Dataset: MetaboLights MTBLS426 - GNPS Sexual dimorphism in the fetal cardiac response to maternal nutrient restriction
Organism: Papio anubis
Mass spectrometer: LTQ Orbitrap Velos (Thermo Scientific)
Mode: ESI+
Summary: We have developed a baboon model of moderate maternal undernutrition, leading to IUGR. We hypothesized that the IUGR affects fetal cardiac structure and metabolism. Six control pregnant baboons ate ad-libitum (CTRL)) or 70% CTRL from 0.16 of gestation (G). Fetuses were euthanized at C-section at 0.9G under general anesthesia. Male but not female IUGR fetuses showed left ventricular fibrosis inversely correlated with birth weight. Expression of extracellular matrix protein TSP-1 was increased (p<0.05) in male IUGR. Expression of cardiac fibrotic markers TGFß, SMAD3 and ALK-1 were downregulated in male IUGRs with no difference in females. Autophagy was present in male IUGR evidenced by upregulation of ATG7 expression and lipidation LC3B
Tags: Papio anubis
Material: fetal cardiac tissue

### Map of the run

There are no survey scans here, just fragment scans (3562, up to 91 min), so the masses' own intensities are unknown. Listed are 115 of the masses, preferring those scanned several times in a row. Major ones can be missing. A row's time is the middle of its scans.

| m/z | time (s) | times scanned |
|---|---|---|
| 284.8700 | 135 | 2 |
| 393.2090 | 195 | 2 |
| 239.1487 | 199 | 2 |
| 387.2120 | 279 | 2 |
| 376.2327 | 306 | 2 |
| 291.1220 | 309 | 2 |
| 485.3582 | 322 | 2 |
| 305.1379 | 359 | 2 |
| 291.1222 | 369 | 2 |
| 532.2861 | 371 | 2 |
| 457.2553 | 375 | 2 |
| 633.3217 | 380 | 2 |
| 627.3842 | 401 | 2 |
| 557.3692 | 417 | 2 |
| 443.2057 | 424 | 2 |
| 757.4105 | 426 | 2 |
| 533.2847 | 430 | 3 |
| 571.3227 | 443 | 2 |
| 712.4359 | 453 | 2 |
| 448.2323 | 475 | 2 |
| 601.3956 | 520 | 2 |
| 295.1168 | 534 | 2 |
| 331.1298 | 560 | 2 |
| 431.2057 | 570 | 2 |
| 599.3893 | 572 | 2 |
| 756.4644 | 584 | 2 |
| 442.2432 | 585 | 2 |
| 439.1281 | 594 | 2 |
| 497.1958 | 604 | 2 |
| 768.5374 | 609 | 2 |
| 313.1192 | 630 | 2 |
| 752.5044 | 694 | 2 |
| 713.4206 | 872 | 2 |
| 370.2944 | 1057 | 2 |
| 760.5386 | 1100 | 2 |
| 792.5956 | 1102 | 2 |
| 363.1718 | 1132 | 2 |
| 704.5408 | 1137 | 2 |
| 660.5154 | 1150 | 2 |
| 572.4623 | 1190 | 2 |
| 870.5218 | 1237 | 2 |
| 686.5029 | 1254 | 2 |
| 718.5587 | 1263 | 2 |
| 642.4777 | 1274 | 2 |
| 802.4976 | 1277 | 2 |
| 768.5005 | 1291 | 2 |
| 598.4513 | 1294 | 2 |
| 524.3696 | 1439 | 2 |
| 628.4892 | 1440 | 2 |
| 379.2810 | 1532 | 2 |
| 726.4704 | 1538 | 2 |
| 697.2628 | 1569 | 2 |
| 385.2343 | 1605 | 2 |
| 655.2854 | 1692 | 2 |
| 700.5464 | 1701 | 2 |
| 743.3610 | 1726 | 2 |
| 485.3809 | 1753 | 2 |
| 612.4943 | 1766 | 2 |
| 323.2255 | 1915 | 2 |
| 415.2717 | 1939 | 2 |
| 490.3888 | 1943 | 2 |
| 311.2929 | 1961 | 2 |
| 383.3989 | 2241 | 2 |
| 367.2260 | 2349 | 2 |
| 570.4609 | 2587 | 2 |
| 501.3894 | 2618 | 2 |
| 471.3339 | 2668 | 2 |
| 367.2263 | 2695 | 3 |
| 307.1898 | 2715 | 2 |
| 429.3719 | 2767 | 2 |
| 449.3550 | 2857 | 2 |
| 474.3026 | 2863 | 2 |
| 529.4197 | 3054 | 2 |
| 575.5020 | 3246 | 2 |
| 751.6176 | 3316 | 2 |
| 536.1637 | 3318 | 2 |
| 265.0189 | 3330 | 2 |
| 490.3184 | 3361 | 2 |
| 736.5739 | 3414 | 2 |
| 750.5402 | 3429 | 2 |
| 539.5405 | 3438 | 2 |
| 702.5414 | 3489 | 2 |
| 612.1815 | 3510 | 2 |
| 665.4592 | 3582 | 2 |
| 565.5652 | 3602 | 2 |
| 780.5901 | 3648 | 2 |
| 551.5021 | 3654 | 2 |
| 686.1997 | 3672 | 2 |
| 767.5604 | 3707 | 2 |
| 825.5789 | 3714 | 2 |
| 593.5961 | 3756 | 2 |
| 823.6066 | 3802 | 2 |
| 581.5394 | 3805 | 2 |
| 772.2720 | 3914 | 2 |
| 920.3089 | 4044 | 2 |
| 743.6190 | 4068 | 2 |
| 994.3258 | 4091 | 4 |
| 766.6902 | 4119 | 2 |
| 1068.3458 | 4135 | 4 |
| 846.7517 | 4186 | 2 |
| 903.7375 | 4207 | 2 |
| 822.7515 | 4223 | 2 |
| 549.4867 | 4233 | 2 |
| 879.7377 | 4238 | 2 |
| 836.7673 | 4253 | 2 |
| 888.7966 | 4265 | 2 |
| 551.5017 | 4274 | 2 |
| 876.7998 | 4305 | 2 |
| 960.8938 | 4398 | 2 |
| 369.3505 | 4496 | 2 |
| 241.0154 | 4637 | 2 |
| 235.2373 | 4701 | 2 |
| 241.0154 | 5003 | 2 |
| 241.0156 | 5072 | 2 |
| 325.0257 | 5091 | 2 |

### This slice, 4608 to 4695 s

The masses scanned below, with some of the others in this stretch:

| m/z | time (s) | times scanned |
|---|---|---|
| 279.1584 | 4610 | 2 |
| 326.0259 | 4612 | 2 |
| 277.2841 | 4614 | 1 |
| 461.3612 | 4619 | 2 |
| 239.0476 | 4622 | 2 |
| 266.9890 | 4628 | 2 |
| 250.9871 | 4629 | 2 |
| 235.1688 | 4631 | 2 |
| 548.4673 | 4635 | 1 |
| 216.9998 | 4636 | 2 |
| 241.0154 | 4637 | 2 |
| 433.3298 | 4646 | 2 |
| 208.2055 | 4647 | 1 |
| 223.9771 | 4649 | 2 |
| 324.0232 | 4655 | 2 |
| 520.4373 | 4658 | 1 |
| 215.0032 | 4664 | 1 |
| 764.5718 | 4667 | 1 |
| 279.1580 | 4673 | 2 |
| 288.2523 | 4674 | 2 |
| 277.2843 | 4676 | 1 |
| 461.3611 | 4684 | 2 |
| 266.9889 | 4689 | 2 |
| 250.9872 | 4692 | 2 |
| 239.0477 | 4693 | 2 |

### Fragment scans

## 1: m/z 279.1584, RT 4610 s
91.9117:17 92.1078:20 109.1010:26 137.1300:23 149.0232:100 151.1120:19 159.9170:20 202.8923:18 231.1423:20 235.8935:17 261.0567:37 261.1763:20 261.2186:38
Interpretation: Likely formula C16H22O4 ([M+H]+, ion C16H23O4+).

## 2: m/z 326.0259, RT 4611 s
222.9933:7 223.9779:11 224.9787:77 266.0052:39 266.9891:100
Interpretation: Tentative formulas, best first: C12H12N3O4S2+, score 0.80. If right, neutral C12H11N3O4S2, [M+H]+. Assuming C12H12N3O4S2+: peaks explained: 266.9891 C10H7N2O3S2+, 266.0052 C10H8N3O2S2+, 224.9787 C8H5N2O2S2+, 223.9779 C4H6N3O4S2+. Losses from the precursor: C2H4O2 to 266.0052.

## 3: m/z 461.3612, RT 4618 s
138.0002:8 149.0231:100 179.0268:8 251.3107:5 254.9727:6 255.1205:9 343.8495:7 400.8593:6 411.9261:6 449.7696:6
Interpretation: Best ion formula, uncertain: C29H49O4+. Confidence 0.72.
Assigned peaks:
- 149.0231: C8H5O3+
Possible structures for C29H48O4 [M+H]+ (probability):
- 1-O-decyl 2-O-undecyl benzene-1,2-dicarboxylate, CCCCCCCCCCCOC(=O)c1ccccc1C(=O)OCCCCCCCCCC, p=11%
- 2-henicosoxycarbonylbenzoic acid, CCCCCCCCCCCCCCCCCCCCCOC(=O)c1ccccc1C(=O)O, p=4%
- other, p=85%

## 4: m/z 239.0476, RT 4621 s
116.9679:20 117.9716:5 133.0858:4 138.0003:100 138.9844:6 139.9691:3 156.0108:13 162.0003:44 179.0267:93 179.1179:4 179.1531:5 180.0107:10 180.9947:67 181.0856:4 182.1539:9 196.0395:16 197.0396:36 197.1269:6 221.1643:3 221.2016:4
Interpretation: Tentative formulas, best first: C10H11N2O3S+, score 0.54. If right, neutral C10H10N2O3S, [M+H]+. Assuming C10H11N2O3S+: assigned product ions: 180.9947 C8H5O3S+, 180.0107 C8H6NO2S+, 179.0267 C8H7N2OS+, 156.0108 C6H6NO2S+, 138.0003 C6H4NOS+. Losses from the precursor: C2H4O2 to 179.0267.

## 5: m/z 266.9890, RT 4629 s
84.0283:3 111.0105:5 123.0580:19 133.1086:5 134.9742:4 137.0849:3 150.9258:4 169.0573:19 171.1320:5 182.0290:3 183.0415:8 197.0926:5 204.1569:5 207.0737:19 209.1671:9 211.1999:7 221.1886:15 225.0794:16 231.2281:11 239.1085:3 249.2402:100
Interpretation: Reads as inorganic or metal-containing ion. A better scan would help confirm this. Confidence 0.78.

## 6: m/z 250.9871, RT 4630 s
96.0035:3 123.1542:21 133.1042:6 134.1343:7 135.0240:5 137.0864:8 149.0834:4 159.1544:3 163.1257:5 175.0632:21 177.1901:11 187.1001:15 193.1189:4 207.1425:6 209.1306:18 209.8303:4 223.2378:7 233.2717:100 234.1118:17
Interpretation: Reads as inorganic or metal-containing ion. A better scan would help confirm this. Confidence 0.78.

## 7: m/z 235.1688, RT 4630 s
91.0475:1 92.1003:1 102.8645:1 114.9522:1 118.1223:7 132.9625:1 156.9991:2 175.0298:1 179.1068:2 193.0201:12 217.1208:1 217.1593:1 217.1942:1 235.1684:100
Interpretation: Best ion formula, uncertain: C15H23O2+. The call may need more than this one scan.

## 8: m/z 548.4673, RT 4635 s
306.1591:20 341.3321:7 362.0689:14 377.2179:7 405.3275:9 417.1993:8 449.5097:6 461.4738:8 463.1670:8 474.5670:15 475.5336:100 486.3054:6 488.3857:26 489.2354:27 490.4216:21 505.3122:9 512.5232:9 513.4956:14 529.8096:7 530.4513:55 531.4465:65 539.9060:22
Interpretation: Best ion formula, uncertain: C34H62NO4+.

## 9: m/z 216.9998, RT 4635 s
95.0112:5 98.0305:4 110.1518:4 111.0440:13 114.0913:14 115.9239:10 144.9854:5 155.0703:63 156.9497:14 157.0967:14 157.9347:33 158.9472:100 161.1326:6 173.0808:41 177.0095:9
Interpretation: No confident match or formula.

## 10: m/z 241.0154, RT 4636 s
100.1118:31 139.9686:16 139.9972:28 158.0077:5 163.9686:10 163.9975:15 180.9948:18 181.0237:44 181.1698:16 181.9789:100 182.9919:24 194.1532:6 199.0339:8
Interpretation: Probably not a sample metabolite as such: calcium adduct ion, CaC4H13N2O5S+. Confidence 0.69.

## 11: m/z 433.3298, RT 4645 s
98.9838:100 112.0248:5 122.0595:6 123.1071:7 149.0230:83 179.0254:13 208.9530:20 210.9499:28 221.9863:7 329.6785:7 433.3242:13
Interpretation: Best ion formula, uncertain: C27H45O4+. Some main peaks are unassigned, so the spectrum may be mixed.

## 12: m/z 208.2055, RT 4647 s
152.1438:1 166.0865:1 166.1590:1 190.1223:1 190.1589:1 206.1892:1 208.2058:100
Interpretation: Best ion formula, uncertain: C14H26N+.

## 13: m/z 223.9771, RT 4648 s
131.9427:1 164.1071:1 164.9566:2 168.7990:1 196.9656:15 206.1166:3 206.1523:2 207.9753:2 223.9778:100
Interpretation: Reads as inorganic or metal-containing ion. Confidence 0.80.

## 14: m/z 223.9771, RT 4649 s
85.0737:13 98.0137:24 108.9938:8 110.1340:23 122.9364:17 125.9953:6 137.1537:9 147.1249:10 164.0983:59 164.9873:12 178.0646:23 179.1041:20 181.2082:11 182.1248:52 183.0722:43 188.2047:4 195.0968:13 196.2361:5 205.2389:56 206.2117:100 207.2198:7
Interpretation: Reads as inorganic or metal-containing ion. A better scan would help confirm this. Confidence 0.78.

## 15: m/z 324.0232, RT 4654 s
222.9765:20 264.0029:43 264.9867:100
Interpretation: Tentative formulas, best first: C11H12NNaO7P+, score 0.15. Losses from the precursor: C2H4O2 to 264.0029.

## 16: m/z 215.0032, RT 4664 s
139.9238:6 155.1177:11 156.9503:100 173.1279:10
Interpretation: Reads as inorganic or metal-containing ion. Confidence 0.80.

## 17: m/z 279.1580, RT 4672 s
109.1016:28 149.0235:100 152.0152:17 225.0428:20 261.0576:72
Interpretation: Likely formula C16H22O4 ([M+H]+, ion C16H23O4+). Confidence 0.80.
Assigned peaks:
- 109.1016: C8H13+
- 149.0235: C8H5O3+

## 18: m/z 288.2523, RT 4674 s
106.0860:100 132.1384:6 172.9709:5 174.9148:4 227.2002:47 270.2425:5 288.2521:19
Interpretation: Likely Lauryl diethanolamide, CCCCCCCCCCCC(=O)N(CCO)CCO or a close isomer (C16H33NO3, [M+H]+). Confidence 0.83. Likely class: Fatty Acyls.
Assigned peaks:
- 106.0860: C4H12NO2+
- 132.1384: C7H18NO+
- 227.2002: C14H27O2+ (C2H7NO lost)
- 270.2425: C16H32NO2+ (H2O lost)
- 288.2521: precursor
Possible structures for C16H33NO3 [M+H]+ (probability):
- Lauryl diethanolamide, CCCCCCCCCCCC(=O)N(CCO)CCO, p=43%
- other, p=57%

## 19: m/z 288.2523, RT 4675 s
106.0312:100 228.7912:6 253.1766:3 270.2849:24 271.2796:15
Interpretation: Best ion formula, uncertain: C16H34NO3+. Some main peaks are unassigned, so the spectrum may be mixed.

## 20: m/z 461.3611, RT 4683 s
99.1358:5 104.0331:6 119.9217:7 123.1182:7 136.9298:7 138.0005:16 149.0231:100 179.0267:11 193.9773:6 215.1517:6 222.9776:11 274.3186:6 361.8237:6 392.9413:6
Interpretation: Best ion formula, uncertain: C29H49O4+. The call may need more than this one scan. Confidence 0.65.
Assigned peaks:
- 149.0231: C8H5O3+
Possible structures for C29H48O4 [M+H]+ (probability):
- 1-O-decyl 2-O-undecyl benzene-1,2-dicarboxylate, CCCCCCCCCCCOC(=O)c1ccccc1C(=O)OCCCCCCCCCC, p=10%
- 2-henicosoxycarbonylbenzoic acid, CCCCCCCCCCCCCCCCCCCCCOC(=O)c1ccccc1C(=O)O, p=3%
- other, p=87%

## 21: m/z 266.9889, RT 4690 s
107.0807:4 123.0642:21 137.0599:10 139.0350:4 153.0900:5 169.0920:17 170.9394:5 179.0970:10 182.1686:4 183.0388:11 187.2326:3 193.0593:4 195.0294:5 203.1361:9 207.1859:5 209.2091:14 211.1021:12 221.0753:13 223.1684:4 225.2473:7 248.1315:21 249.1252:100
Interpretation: Reads as inorganic or metal-containing ion. A better scan would help confirm this. Confidence 0.78.

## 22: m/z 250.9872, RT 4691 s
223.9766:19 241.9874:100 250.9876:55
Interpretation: Reads as inorganic or metal-containing ion. Confidence 0.80.

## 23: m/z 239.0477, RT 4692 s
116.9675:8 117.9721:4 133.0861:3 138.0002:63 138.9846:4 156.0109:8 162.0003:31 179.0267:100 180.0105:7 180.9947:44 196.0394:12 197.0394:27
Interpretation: Tentative formulas, best first: C10H11N2O3S+, score 0.88. If right, neutral C10H10N2O3S, [M+H]+. Assuming C10H11N2O3S+: fragment formulas: 180.9947 C8H5O3S+, 180.0105 C8H6NO2S+, 179.0267 C8H7N2OS+, 156.0109 C6H6NO2S+, 138.0002 C6H4NOS+. Losses from the precursor: C2H4O2 to 179.0267.

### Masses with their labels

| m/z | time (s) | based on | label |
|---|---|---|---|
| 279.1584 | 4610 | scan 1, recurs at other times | probably C16H22O4 [M+H]+ (perhaps background, or a peak's tail) |
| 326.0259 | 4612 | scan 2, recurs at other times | unassigned (perhaps background, or a peak's tail) |
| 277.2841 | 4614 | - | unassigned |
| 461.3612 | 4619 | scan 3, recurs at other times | tentatively C29H49O4+ (perhaps background, or a peak's tail) |
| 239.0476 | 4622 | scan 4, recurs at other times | unassigned (perhaps background, or a peak's tail) |
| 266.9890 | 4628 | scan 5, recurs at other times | probably an inorganic or metal-containing ion (perhaps background, or a peak's tail) |
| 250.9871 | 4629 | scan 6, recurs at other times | probably an inorganic or metal-containing ion (perhaps background, or a peak's tail) |
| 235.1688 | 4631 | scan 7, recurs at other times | tentatively C15H23O2+ (perhaps background, or a peak's tail) |
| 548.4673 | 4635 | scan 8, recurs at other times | tentatively C34H62NO4+ (perhaps background, or a peak's tail) |
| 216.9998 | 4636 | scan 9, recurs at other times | unassigned (perhaps background, or a peak's tail) |
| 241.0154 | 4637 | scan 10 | probably a calcium adduct ion |
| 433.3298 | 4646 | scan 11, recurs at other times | tentatively C27H45O4+ (the spectrum may be mixed) (perhaps background, or a peak's tail) |
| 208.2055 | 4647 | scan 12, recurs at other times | tentatively C14H26N+ (perhaps background, or a peak's tail) |
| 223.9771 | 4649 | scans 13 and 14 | probably an inorganic or metal-containing ion |
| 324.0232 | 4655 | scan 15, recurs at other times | unassigned (perhaps background, or a peak's tail) |
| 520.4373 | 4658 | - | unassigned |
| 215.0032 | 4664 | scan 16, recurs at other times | probably an inorganic or metal-containing ion (perhaps background, or a peak's tail) |
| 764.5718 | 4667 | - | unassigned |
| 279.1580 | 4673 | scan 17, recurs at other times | probably C16H22O4 [M+H]+ (perhaps background, or a peak's tail) |
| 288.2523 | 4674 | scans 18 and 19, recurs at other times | likely Lauryl diethanolamide or an isomer, C16H33NO3 [M+H]+, usually a lab contaminant (perhaps background, or a peak's tail) |
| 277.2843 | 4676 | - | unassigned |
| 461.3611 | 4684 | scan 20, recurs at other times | tentatively C29H49O4+ (perhaps background, or a peak's tail) |
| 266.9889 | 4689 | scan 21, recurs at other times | probably an inorganic or metal-containing ion (perhaps background, or a peak's tail) |
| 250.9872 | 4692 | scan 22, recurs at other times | probably an inorganic or metal-containing ion (perhaps background, or a peak's tail) |
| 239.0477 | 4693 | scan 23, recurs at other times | unassigned (perhaps background, or a peak's tail) |